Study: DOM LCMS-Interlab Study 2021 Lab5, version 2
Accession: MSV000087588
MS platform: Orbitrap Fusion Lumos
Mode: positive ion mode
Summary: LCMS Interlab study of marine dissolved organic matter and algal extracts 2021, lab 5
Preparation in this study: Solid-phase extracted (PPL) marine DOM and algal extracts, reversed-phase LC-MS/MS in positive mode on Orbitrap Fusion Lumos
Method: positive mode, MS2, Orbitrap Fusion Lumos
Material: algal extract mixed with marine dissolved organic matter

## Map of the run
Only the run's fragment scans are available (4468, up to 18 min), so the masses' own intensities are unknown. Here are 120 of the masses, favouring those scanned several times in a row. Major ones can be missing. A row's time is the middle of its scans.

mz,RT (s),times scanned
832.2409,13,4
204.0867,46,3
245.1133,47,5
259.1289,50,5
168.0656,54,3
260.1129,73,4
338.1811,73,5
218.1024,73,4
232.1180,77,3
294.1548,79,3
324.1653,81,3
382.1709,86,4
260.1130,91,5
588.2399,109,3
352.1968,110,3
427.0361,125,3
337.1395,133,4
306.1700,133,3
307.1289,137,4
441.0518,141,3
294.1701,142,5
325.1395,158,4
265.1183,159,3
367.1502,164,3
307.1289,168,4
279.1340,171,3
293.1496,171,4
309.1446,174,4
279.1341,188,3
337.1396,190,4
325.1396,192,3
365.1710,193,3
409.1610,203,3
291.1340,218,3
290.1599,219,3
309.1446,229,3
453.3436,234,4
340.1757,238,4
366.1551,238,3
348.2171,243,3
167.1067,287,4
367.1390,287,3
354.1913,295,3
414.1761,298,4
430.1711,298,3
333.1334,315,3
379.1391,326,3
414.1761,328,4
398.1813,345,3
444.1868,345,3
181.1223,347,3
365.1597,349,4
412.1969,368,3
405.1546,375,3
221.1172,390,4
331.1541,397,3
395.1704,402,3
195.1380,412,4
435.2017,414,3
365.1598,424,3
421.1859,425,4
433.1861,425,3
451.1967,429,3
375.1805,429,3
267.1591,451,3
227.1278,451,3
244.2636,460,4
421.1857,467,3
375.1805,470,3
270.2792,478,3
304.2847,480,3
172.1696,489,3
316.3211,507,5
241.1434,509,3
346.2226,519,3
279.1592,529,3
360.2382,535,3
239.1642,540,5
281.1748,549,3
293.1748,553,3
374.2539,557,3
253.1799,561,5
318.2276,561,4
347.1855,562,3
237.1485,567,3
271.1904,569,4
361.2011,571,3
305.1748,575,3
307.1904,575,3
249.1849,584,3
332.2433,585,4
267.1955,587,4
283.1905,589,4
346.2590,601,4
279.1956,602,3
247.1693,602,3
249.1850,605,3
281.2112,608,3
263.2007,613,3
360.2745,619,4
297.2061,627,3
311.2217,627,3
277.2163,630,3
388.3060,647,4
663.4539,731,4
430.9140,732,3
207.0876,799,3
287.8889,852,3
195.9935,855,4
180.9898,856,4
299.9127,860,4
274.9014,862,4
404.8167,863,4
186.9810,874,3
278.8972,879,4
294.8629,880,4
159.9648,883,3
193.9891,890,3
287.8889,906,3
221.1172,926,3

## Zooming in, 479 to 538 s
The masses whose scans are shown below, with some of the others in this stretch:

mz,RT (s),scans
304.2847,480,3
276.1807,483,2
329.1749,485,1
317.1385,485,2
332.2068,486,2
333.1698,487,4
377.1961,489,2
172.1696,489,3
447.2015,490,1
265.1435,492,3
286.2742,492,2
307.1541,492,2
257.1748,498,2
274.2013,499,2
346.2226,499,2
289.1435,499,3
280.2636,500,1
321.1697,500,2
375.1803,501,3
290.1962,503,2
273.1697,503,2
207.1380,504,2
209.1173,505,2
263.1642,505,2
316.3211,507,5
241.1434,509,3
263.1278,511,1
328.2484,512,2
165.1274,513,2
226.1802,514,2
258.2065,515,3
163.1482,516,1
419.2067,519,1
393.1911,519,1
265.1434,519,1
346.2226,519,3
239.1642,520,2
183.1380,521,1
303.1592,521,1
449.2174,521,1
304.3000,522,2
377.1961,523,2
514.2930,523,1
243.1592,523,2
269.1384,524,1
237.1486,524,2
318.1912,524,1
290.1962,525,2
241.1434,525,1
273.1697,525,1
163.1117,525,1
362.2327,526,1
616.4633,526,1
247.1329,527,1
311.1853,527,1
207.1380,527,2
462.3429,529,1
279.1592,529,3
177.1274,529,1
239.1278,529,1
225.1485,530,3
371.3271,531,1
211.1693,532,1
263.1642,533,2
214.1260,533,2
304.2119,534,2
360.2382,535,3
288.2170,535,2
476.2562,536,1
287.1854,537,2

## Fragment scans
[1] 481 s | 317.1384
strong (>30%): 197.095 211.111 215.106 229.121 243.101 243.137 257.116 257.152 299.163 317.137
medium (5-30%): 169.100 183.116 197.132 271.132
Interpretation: Composition C18H21O5+; not identified further.
Annotated peaks:
  m/z 169.100 C13H13+ (loss of C5H8O5)
  m/z 183.116 C14H15+ (loss of C4H6O5)
  m/z 197.095 C14H13O+ (loss of C4H8O4)
  m/z 197.132 C15H17+ (loss of C3H4O5)
  m/z 211.111 C15H15O+ (loss of C3H6O4)
  m/z 215.106 C14H15O2+ (loss of C4H6O3)
  m/z 229.121 C15H17O2+ (loss of C3H4O3)
  m/z 243.101 C15H15O3+ (loss of C3H6O2)
  m/z 243.137 C16H19O2+ (loss of C2H2O3)
  m/z 257.116 C16H17O3+ (loss of C2H4O2)
  m/z 271.132 C17H19O3+ (loss of CH2O2)
  m/z 317.137 precursor

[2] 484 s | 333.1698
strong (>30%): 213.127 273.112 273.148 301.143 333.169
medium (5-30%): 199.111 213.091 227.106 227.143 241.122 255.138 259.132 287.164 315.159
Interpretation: Composition C19H25O5+; not identified further.
Annotated peaks:
  m/z 199.111 C14H15O+ (loss of C5H10O4)
  m/z 213.091 C14H13O2+ (loss of C5H12O3)
  m/z 213.127 C15H17O+ (loss of C4H8O4)
  m/z 227.106 C15H15O2+ (loss of C4H10O3)
  m/z 227.143 C16H19O+ (loss of C3H6O4)
  m/z 241.122 C16H17O2+ (loss of C3H8O3)
  m/z 255.138 C17H19O2+ (loss of C2H6O3)
  m/z 259.132 C16H19O3+ (loss of C3H6O2)
  m/z 273.112 C16H17O4+ (loss of C3H8O)
  m/z 273.148 C17H21O3+ (loss of C2H4O2)
  m/z 287.164 C18H23O3+ (loss of CH2O2)
  m/z 301.143 C18H21O4+ (loss of CH4O)
  m/z 315.159 C19H23O4+ (loss of H2O)
  m/z 333.169 precursor

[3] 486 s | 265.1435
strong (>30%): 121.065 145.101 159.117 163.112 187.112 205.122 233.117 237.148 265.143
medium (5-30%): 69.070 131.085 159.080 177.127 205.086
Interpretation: Composition C15H21O4+; not identified further.
Annotated peaks:
  m/z 69.070 C5H9+ (loss of C10H12O4)
  m/z 121.065 C8H9O+ (loss of C7H12O3)
  m/z 131.085 C10H11+ (loss of C5H10O4)
  m/z 145.101 C11H13+ (loss of C4H8O4)
  m/z 159.080 C11H11O+ (loss of C4H10O3)
  m/z 159.117 C12H15+ (loss of C3H6O4)
  m/z 163.112 C11H15O+ (loss of C4H6O3)
  m/z 177.127 C12H17O+ (loss of C3H4O3)
  m/z 187.112 C13H15O+ (loss of C2H6O3)
  m/z 205.086 C12H13O3+ (loss of C3H8O)
  m/z 205.122 C13H17O2+ (loss of C2H4O2)
  m/z 233.117 C14H17O3+ (loss of CH4O)
  m/z 237.148 C14H21O3+ (loss of CO)
  m/z 265.143 precursor

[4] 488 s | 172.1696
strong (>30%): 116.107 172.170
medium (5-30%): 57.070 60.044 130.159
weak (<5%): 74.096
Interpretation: Likely N,N-Dibutylacetamide, CCCCN(CCCC)C(C)=O (C10H21NO, [M+H]+).
Annotated peaks:
  m/z 57.070 C4H9+ (loss of C6H13NO)
  m/z 60.044 C2H6NO+ (loss of C8H16)
  m/z 74.096 C4H12N+ (loss of C6H10O)
  m/z 116.107 C6H14NO+ (loss of C4H8)
  m/z 130.159 C8H20N+ (loss of C2H2O)
  m/z 172.170 precursor
Candidates for C10H21NO [M+H]+, with the chance of each:
  N,N-Dibutylacetamide, CCCCN(CCCC)C(C)=O (0.71)
  other (0.29)

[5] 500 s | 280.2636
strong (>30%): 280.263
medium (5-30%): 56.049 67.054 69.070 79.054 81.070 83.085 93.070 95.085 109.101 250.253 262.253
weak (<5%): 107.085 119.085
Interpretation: Composition C18H34NO+; not identified further.
Annotated peaks:
  m/z 56.049 C3H6N+
  m/z 67.054 C5H7+
  m/z 69.070 C5H9+
  m/z 79.054 C6H7+
  m/z 81.070 C6H9+ (loss of C12H25NO)
  m/z 83.085 C6H11+ (loss of C12H23NO)
  m/z 93.070 C7H9+ (loss of C11H25NO)
  m/z 95.085 C7H11+ (loss of C11H23NO)
  m/z 107.085 C8H11+ (loss of C10H23NO)
  m/z 109.101 C8H13+ (loss of C10H21NO)
  m/z 119.085 C9H11+
  m/z 250.253 C17H32N+ (loss of CH2O)
  m/z 262.253 C18H32N+ (loss of H2O)
  m/z 280.263 precursor

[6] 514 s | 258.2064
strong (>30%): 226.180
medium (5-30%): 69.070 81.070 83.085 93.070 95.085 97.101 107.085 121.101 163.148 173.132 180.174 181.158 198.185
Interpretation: Composition C14H28NO3+; not identified further. Likely class: Fatty Acyls.
Annotated peaks:
  m/z 69.070 C5H9+ (loss of C9H19NO3)
  m/z 81.070 C6H9+ (loss of C8H19NO3)
  m/z 83.085 C6H11+ (loss of C8H17NO3)
  m/z 93.070 C7H9+
  m/z 95.085 C7H11+ (loss of C7H17NO3)
  m/z 97.101 C7H13+ (loss of C7H15NO3)
  m/z 107.085 C8H11+
  m/z 121.101 C9H13+
  m/z 163.148 C12H19+
  m/z 173.132 C13H17+
  m/z 180.174 C12H22N+ (loss of C2H6O3)
  m/z 181.158 C12H21O+ (loss of C2H7NO2)
  m/z 198.185 C12H24NO+ (loss of C2H4O2)
  m/z 226.180 C13H24NO2+ (loss of CH4O)

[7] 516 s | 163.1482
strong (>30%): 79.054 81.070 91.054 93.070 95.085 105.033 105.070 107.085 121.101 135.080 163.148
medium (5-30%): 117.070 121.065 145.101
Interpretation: Composition C12H19+; not identified further.
Annotated peaks:
  m/z 79.054 C6H7+ (loss of C6H12)
  m/z 81.070 C6H9+ (loss of C6H10)
  m/z 91.054 C7H7+ (loss of C5H12)
  m/z 93.070 C7H9+ (loss of C5H10)
  m/z 95.085 C7H11+ (loss of C5H8)
  m/z 105.070 C8H9+ (loss of C4H10)
  m/z 107.085 C8H11+ (loss of C4H8)
  m/z 121.101 C9H13+ (loss of C3H6)
  m/z 163.148 precursor

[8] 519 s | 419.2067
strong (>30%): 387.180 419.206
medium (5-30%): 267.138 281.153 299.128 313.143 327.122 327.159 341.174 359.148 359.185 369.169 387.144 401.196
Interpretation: Composition C23H31O7+; not identified further. Likely class: Prenol lipids.
Annotated peaks:
  m/z 267.138 C18H19O2+ (loss of C5H12O5)
  m/z 281.153 C19H21O2+ (loss of C4H10O5)
  m/z 299.128 C18H19O4+ (loss of C5H12O3)
  m/z 313.143 C19H21O4+ (loss of C4H10O3)
  m/z 327.159 C20H23O4+ (loss of C3H8O3)
  m/z 341.174 C21H25O4+ (loss of C2H6O3)
  m/z 359.148 C20H23O6+ (loss of C3H8O)
  m/z 359.185 C21H27O5+ (loss of C2H4O2)
  m/z 369.169 C22H25O5+
  m/z 387.180 C22H27O6+ (loss of CH4O)
  m/z 401.196 C23H29O6+ (loss of H2O)
  m/z 419.206 precursor

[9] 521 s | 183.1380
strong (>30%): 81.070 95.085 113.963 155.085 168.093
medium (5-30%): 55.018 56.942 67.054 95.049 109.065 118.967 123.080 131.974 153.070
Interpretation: C11H19O2+; most likely C11H18O2 as [M+H]+. No structure assigned.

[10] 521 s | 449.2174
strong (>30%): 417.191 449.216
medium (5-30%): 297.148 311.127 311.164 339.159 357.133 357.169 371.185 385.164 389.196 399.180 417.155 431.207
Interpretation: Best ion formula, uncertain: C24H33O8+.
Annotated peaks:
  m/z 297.148 C19H21O3+ (loss of C5H12O5)
  m/z 311.164 C20H23O3+ (loss of C4H10O5)
  m/z 339.159 C21H23O4+
  m/z 357.169 C21H25O5+ (loss of C3H8O3)
  m/z 371.185 C22H27O5+ (loss of C2H6O3)
  m/z 385.164 C22H25O6+
  m/z 389.196 C22H29O6+ (loss of C2H4O2)
  m/z 399.180 C23H27O6+
  m/z 417.191 C23H29O7+ (loss of CH4O)
  m/z 431.207 C24H31O7+ (loss of H2O)
  m/z 449.216 precursor

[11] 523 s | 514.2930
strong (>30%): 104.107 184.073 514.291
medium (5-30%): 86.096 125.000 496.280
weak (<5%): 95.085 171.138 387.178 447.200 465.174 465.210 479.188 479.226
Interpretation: Lipid: LPC 18:5 (C26H44NO7P, [M+H]+). The chain is known only by its carbons and double bonds.
Annotated peaks:
  m/z 86.096 C5H12N+
  m/z 104.107 C5H14NO+
  m/z 125.000 C2H6O4P+
  m/z 184.073 C5H15NO4P+
  m/z 496.280 C26H43NO6P+ (loss of H2O)
  m/z 514.291 precursor

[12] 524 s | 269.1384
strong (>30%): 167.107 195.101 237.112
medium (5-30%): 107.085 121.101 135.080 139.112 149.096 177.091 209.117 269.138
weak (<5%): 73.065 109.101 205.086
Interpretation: Composition C14H21O5+; not identified further.
Annotated peaks:
  m/z 107.085 C8H11+ (loss of C6H10O5)
  m/z 121.101 C9H13+ (loss of C5H8O5)
  m/z 135.080 C9H11O+ (loss of C5H10O4)
  m/z 139.112 C9H15O+ (loss of C5H6O4)
  m/z 149.096 C10H13O+ (loss of C4H8O4)
  m/z 167.107 C10H15O2+ (loss of C4H6O3)
  m/z 177.091 C11H13O2+ (loss of C3H8O3)
  m/z 195.101 C11H15O3+ (loss of C3H6O2)
  m/z 205.086 C12H13O3+
  m/z 209.117 C12H17O3+ (loss of C2H4O2)
  m/z 237.112 C13H17O4+ (loss of CH4O)
  m/z 269.138 precursor

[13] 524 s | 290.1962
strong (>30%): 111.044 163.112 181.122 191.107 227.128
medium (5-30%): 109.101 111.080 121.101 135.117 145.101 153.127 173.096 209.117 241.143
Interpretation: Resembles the [M+NH4]+ spectrum of 4-Oxododecanedioic acid (O=C(O)CCCCCCCC(=O)CCC(=O)O, m/z 262.1649); the precursor differs by +C2H4. Formula C14H24O5, [M+NH4]+. Likely change: C2H4 more (chain two carbons longer, or two methyls). The scaffold is a hypothesis.
Annotated peaks:
  m/z 109.101 C8H13+ (loss of C6H15NO5)
  m/z 111.044 C6H7O2+
  m/z 111.080 C7H11O+ (loss of C7H17NO4)
  m/z 121.101 C9H13+
  m/z 135.117 C10H15+
  m/z 145.101 C11H13+
  m/z 153.127 C10H17O+ (loss of C4H11NO4)
  m/z 163.112 C11H15O+
  m/z 173.096 C12H13O+
  m/z 181.122 C11H17O2+
  m/z 191.107 C12H15O2+
  m/z 209.117 C12H17O3+
  m/z 227.128 C12H19O4+

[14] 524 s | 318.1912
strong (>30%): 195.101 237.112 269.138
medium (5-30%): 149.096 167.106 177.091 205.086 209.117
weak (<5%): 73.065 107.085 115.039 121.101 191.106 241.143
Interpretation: C15H28NO6+; most likely C15H24O6 as [M+NH4]+. No structure assigned.
Annotated peaks:
  m/z 107.085 C8H11+
  m/z 115.039 C5H7O3+
  m/z 121.101 C9H13+ (loss of C6H15NO6)
  m/z 149.096 C10H13O+
  m/z 167.106 C10H15O2+ (loss of C5H13NO4)
  m/z 205.086 C12H13O3+
  m/z 209.117 C12H17O3+
  m/z 237.112 C13H17O4+
  m/z 269.138 C14H21O5+

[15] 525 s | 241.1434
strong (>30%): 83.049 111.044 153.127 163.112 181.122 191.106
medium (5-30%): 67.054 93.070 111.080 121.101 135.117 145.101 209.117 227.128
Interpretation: C13H21O4+; most likely C13H20O4 as [M+H]+. No structure assigned.
Annotated peaks:
  m/z 67.054 C5H7+ (loss of C8H14O4)
  m/z 83.049 C5H7O+ (loss of C8H14O3)
  m/z 93.070 C7H9+ (loss of C6H12O4)
  m/z 111.044 C6H7O2+ (loss of C7H14O2)
  m/z 111.080 C7H11O+ (loss of C6H10O3)
  m/z 121.101 C9H13+ (loss of C4H8O4)
  m/z 135.117 C10H15+ (loss of C3H6O4)
  m/z 145.101 C11H13+
  m/z 153.127 C10H17O+ (loss of C3H4O3)
  m/z 163.112 C11H15O+ (loss of C2H6O3)
  m/z 181.122 C11H17O2+ (loss of C2H4O2)
  m/z 191.106 C12H15O2+
  m/z 209.117 C12H17O3+ (loss of CH4O)
  m/z 227.128 C12H19O4+ (loss of CH2)
Candidates for C13H20O4 [M+H]+, with the chance of each:
  methyl 7-(3-hydroxy-5-oxocyclopenten-1-yl)heptanoate, COC(=O)CCCCCCC1=CC(O)CC1=O (0.09)
  methyl 7-(2,5-dioxocyclopentyl)heptanoate, COC(=O)CCCCCCC1C(=O)CCC1=O (0.09)
  methyl 7-(2-methyl-5-oxo-2H-furan-4-yl)heptanoate, COC(=O)CCCCCCC1=CC(C)OC1=O (0.04)
  methyl 7-(4-hydroxy-5-oxocyclopenten-1-yl)heptanoate, COC(=O)CCCCCCC1=CCC(O)C1=O (0.04)
  other (0.74)

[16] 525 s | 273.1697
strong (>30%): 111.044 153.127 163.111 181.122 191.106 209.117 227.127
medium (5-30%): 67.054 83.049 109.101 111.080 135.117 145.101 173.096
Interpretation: Elutes with scan 13, and together they fit one molecule, C14H24O5, as [M+NH4]+ there and [M+H]+ here. So this ion is probably C14H25O5+.
Annotated peaks:
  m/z 67.054 C5H7+
  m/z 83.049 C5H7O+ (loss of C9H18O4)
  m/z 109.101 C8H13+ (loss of C6H12O5)
  m/z 111.044 C6H7O2+ (loss of C8H18O3)
  m/z 111.080 C7H11O+ (loss of C7H14O4)
  m/z 135.117 C10H15+ (loss of C4H10O5)
  m/z 145.101 C11H13+
  m/z 153.127 C10H17O+ (loss of C4H8O4)
  m/z 163.111 C11H15O+
  m/z 173.096 C12H13O+
  m/z 181.122 C11H17O2+ (loss of C3H8O3)
  m/z 191.106 C12H15O2+
  m/z 209.117 C12H17O3+
  m/z 227.127 C12H19O4+ (loss of C2H6O)

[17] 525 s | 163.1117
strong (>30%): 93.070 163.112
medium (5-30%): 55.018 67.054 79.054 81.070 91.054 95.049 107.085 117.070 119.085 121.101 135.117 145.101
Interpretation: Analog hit: Dihydrojasmonic Acid | CCCCCC1C(=O)CCC1CC(=O)O | [M+H-2H2O]+ | delta -14.0157 | -CH2. Ion formula C11H15O+. The link is tentative.
Annotated peaks:
  m/z 55.018 C3H3O+ (loss of C8H12)
  m/z 67.054 C5H7+ (loss of C6H8O)
  m/z 79.054 C6H7+ (loss of C5H8O)
  m/z 81.070 C6H9+ (loss of C5H6O)
  m/z 91.054 C7H7+ (loss of C4H8O)
  m/z 93.070 C7H9+ (loss of C4H6O)
  m/z 95.049 C6H7O+ (loss of C5H8)
  m/z 107.085 C8H11+ (loss of C3H4O)
  m/z 117.070 C9H9+ (loss of C2H6O)
  m/z 119.085 C9H11+ (loss of C2H4O)
  m/z 121.101 C9H13+ (loss of C2H2O)
  m/z 135.117 C10H15+ (loss of CO)
  m/z 145.101 C11H13+ (loss of H2O)
  m/z 163.112 precursor

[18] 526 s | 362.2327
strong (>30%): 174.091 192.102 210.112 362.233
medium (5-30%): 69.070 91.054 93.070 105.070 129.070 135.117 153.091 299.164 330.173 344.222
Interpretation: Composition C21H32NO4+; not identified further.
Annotated peaks:
  m/z 69.070 C5H9+
  m/z 91.054 C7H7+
  m/z 93.070 C7H9+
  m/z 105.070 C8H9+
  m/z 129.070 C10H9+
  m/z 135.117 C10H15+
  m/z 153.091 C9H13O2+
  m/z 174.091 C11H12NO+ (loss of C10H20O3)
  m/z 192.102 C11H14NO2+ (loss of C10H18O2)
  m/z 210.112 C11H16NO3+ (loss of C10H16O)
  m/z 299.164 C19H23O3+
  m/z 344.222 C21H30NO3+ (loss of H2O)
  m/z 362.233 precursor

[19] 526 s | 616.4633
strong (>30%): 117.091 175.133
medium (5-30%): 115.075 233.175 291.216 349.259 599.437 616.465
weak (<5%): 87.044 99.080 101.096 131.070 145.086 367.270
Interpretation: PPG (10), CC(O)COC(C)COC(C)COC(C)COC(C)COC(C)COC(C)COC(C)COC(C)COC(C)CO or a close isomer (C30H62O11, [M+NH4]+). Likely class: Organooxygen compounds.
Annotated peaks:
  m/z 99.080 C6H11O+
  m/z 115.075 C6H11O2+
  m/z 117.091 C6H13O2+
  m/z 175.133 C9H19O3+
  m/z 233.175 C12H25O4+
  m/z 291.216 C15H31O5+
  m/z 616.465 precursor
Candidates for C30H62O11 [M+NH4]+, with the chance of each:
  PPG (10), CC(O)COC(C)COC(C)COC(C)COC(C)COC(C)COC(C)COC(C)COC(C)COC(C)CO (0.47)
  CC(O)COC(C)COC(C)COC(C)COC(C)COCC(C)OCC(C)OCC(C)OCC(C)OCC(C)O (0.10)
  other (0.43)

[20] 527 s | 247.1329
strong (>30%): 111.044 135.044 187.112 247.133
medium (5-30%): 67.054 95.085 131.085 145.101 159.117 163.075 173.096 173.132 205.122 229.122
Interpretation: Composition C15H19O3+; not identified further.
Annotated peaks:
  m/z 67.054 C5H7+ (loss of C10H12O3)
  m/z 95.085 C7H11+ (loss of C8H8O3)
  m/z 111.044 C6H7O2+ (loss of C9H12O)
  m/z 131.085 C10H11+ (loss of C5H8O3)
  m/z 135.044 C8H7O2+ (loss of C7H12O)
  m/z 145.101 C11H13+ (loss of C4H6O3)
  m/z 159.117 C12H15+ (loss of C3H4O3)
  m/z 163.075 C10H11O2+ (loss of C5H8O)
  m/z 173.096 C12H13O+ (loss of C3H6O2)
  m/z 173.132 C13H17+ (loss of C2H2O3)
  m/z 187.112 C13H15O+ (loss of C2H4O2)
  m/z 205.122 C13H17O2+ (loss of C2H2O)
  m/z 229.122 C15H17O2+ (loss of H2O)
  m/z 247.133 precursor

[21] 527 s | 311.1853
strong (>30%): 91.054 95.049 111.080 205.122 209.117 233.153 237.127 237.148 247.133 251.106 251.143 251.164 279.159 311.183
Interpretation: C17H27O5+; most likely C17H26O5 as [M+H]+. No structure assigned.
Annotated peaks:
  m/z 91.054 C7H7+
  m/z 95.049 C6H7O+
  m/z 111.080 C7H11O+
  m/z 205.122 C13H17O2+ (loss of C4H10O3)
  m/z 209.117 C12H17O3+ (loss of C5H10O2)
  m/z 233.153 C15H21O2+ (loss of C2H6O3)
  m/z 237.148 C14H21O3+ (loss of C3H6O2)
  m/z 247.133 C15H19O3+
  m/z 251.164 C15H23O3+ (loss of C2H4O2)
  m/z 279.159 C16H23O4+ (loss of CH4O)
  m/z 311.183 precursor

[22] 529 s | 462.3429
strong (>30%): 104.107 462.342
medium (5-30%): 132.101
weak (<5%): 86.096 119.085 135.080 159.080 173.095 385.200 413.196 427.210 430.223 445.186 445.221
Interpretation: [M+H]+ of C24H47NO7; a weak lead is LDGCC 14:0, CCCCCCCCCCCCCC(=O)OCC(O)COC(OCC[N+](C)(C)C)C(=O)[O-] or something close to it. A better scan would help confirm this.
Annotated peaks:
  m/z 86.096 C5H12N+
  m/z 104.107 C5H14NO+
  m/z 119.085 C9H11+
  m/z 132.101 C6H14NO2+
  m/z 135.080 C9H11O+
  m/z 159.080 C11H11O+
  m/z 173.095 C12H13O+
  m/z 462.342 precursor

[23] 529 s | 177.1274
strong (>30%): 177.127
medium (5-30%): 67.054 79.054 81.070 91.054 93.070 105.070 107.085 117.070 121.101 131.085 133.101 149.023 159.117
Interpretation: Composition C12H17O+; not identified further.
Annotated peaks:
  m/z 67.054 C5H7+ (loss of C7H10O)
  m/z 79.054 C6H7+ (loss of C6H10O)
  m/z 81.070 C6H9+ (loss of C6H8O)
  m/z 91.054 C7H7+ (loss of C5H10O)
  m/z 93.070 C7H9+ (loss of C5H8O)
  m/z 105.070 C8H9+ (loss of C4H8O)
  m/z 107.085 C8H11+ (loss of C4H6O)
  m/z 117.070 C9H9+ (loss of C3H8O)
  m/z 121.101 C9H13+ (loss of C3H4O)
  m/z 131.085 C10H11+ (loss of C2H6O)
  m/z 133.101 C10H13+ (loss of C2H4O)
  m/z 159.117 C12H15+ (loss of H2O)
  m/z 177.127 precursor

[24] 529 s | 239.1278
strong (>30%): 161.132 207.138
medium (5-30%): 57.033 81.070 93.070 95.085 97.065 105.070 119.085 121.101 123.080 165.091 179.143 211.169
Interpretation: C13H19O4+; most likely C13H18O4 as [M+H]+. No structure assigned.
Annotated peaks:
  m/z 57.033 C3H5O+ (loss of C10H14O3)
  m/z 81.070 C6H9+ (loss of C7H10O4)
  m/z 93.070 C7H9+ (loss of C6H10O4)
  m/z 95.085 C7H11+ (loss of C6H8O4)
  m/z 97.065 C6H9O+ (loss of C7H10O3)
  m/z 105.070 C8H9+ (loss of C5H10O4)
  m/z 119.085 C9H11+ (loss of C4H8O4)
  m/z 121.101 C9H13+ (loss of C4H6O4)
  m/z 123.080 C8H11O+ (loss of C5H8O3)
  m/z 161.132 C12H17+ (loss of CH2O4)
  m/z 165.091 C10H13O2+ (loss of C3H6O2)

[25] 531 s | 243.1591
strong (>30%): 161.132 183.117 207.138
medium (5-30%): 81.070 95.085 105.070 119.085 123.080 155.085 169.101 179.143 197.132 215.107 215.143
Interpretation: Composition C13H23O4+; not identified further.
Annotated peaks:
  m/z 81.070 C6H9+ (loss of C7H14O4)
  m/z 95.085 C7H11+ (loss of C6H12O4)
  m/z 105.070 C8H9+
  m/z 119.085 C9H11+
  m/z 123.080 C8H11O+ (loss of C5H12O3)
  m/z 155.085 C12H11+
  m/z 161.132 C12H17+
  m/z 179.143 C12H19O+ (loss of CH2O2 + H2O)
  m/z 207.138 C13H19O2+ (loss of 2 H2O)

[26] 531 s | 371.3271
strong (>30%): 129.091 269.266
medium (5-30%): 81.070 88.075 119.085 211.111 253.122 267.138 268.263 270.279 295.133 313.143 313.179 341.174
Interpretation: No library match. No confident formula. By mass alone: 129.091 C7H13O2+, 119.085 C9H11+, 88.075 C4H10NO+, 81.070 C6H9+.

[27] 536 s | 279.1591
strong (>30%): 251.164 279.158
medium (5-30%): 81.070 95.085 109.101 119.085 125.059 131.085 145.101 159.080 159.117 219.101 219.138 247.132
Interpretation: Composition C16H23O4+; not identified further.
Annotated peaks:
  m/z 81.070 C6H9+ (loss of C10H14O4)
  m/z 95.085 C7H11+ (loss of C9H12O4)
  m/z 109.101 C8H13+ (loss of C8H10O4)
  m/z 119.085 C9H11+ (loss of C7H12O4)
  m/z 125.059 C7H9O2+ (loss of C9H14O2)
  m/z 131.085 C10H11+ (loss of C6H12O4)
  m/z 145.101 C11H13+ (loss of C5H10O4)
  m/z 159.080 C11H11O+ (loss of C5H12O3)
  m/z 159.117 C12H15+ (loss of C4H8O4)
  m/z 219.101 C13H15O3+ (loss of C3H8O)
  m/z 219.138 C14H19O2+ (loss of C2H4O2)
  m/z 247.132 C15H19O3+ (loss of CH4O)
  m/z 251.164 C15H23O3+ (loss of CO)
  m/z 279.158 precursor

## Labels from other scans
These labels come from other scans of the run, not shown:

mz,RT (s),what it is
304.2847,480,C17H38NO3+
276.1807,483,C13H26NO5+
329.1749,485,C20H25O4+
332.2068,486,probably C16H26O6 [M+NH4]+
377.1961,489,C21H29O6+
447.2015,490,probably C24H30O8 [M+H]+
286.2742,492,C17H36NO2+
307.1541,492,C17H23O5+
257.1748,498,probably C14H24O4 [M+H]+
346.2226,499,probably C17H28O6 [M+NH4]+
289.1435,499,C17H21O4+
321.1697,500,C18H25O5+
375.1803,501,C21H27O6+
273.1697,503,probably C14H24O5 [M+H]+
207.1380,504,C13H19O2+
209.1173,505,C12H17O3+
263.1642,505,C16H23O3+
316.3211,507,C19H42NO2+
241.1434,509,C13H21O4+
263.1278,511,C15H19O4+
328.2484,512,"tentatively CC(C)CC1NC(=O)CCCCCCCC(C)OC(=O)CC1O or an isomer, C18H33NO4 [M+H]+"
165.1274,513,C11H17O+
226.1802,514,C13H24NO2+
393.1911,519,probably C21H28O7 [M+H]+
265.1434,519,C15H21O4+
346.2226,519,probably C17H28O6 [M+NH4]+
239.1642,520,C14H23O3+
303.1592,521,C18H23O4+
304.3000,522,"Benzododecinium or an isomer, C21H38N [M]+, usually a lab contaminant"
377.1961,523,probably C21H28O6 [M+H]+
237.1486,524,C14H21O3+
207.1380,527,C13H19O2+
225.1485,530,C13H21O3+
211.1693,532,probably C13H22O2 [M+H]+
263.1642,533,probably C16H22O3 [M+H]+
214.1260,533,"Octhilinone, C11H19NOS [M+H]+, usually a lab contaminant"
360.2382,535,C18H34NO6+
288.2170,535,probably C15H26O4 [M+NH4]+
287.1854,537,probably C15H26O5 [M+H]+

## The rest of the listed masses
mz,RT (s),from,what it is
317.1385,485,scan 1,C18H21O5+
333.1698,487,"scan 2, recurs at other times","C19H25O5+ (perhaps background, or a peak's tail)"
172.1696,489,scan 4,"likely N,N-Dibutylacetamide, C10H21NO [M+H]+, usually a lab contaminant"
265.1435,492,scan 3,C15H21O4+
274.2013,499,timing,probably [M+NH4]+ of the molecule that gives 257.1748 (C14H24O4)
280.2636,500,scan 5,C18H34NO+
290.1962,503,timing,probably [M+NH4]+ of the molecule that gives 273.1697 (C14H24O5)
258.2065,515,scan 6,C14H28NO3+
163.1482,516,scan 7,C12H19+
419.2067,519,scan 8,C23H31O7+
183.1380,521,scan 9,probably C11H18O2 [M+H]+
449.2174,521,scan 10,tentatively C24H33O8+
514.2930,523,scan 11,"LPC 18:5, C26H44NO7P [M+H]+"
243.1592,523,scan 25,C13H23O4+
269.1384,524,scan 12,C14H21O5+
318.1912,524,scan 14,probably C15H24O6 [M+NH4]+
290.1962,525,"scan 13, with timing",probably [M+NH4]+ of the molecule that gives 273.1697 (C14H24O5)
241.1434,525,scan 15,probably C13H20O4 [M+H]+
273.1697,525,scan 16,probably C14H24O5 [M+H]+
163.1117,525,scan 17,C11H15O+
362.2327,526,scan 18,C21H32NO4+
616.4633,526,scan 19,"PPG (10) or an isomer, C30H62O11 [M+NH4]+, usually a lab contaminant"
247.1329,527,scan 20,C15H19O3+
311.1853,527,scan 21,probably C17H26O5 [M+H]+
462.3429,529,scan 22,"tentatively LDGCC 14:0 or an isomer, C24H47NO7 [M+H]+"
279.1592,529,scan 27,C16H23O4+
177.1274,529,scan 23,C12H17O+
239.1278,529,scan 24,probably C13H18O4 [M+H]+
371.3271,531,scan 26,unlabelled
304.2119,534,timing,probably [M+NH4]+ of the molecule that gives 287.1854 (C15H26O5)
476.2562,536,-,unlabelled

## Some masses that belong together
- At 498 s, 2 masses probably come from one molecule, C14H24O4: 257.1748 [M+H]+ and 274.2013 [M+NH4]+.
- At 503 s, 2 masses probably come from one molecule, C14H24O5: 273.1697 [M+H]+ and 290.1962 [M+NH4]+.
- At 525 s, 2 masses probably come from one molecule, C14H24O5: 273.1697 [M+H]+ and 290.1962 [M+NH4]+.
- At 537 s, 2 masses probably come from one molecule, C15H26O5: 287.1854 [M+H]+ and 304.2119 [M+NH4]+.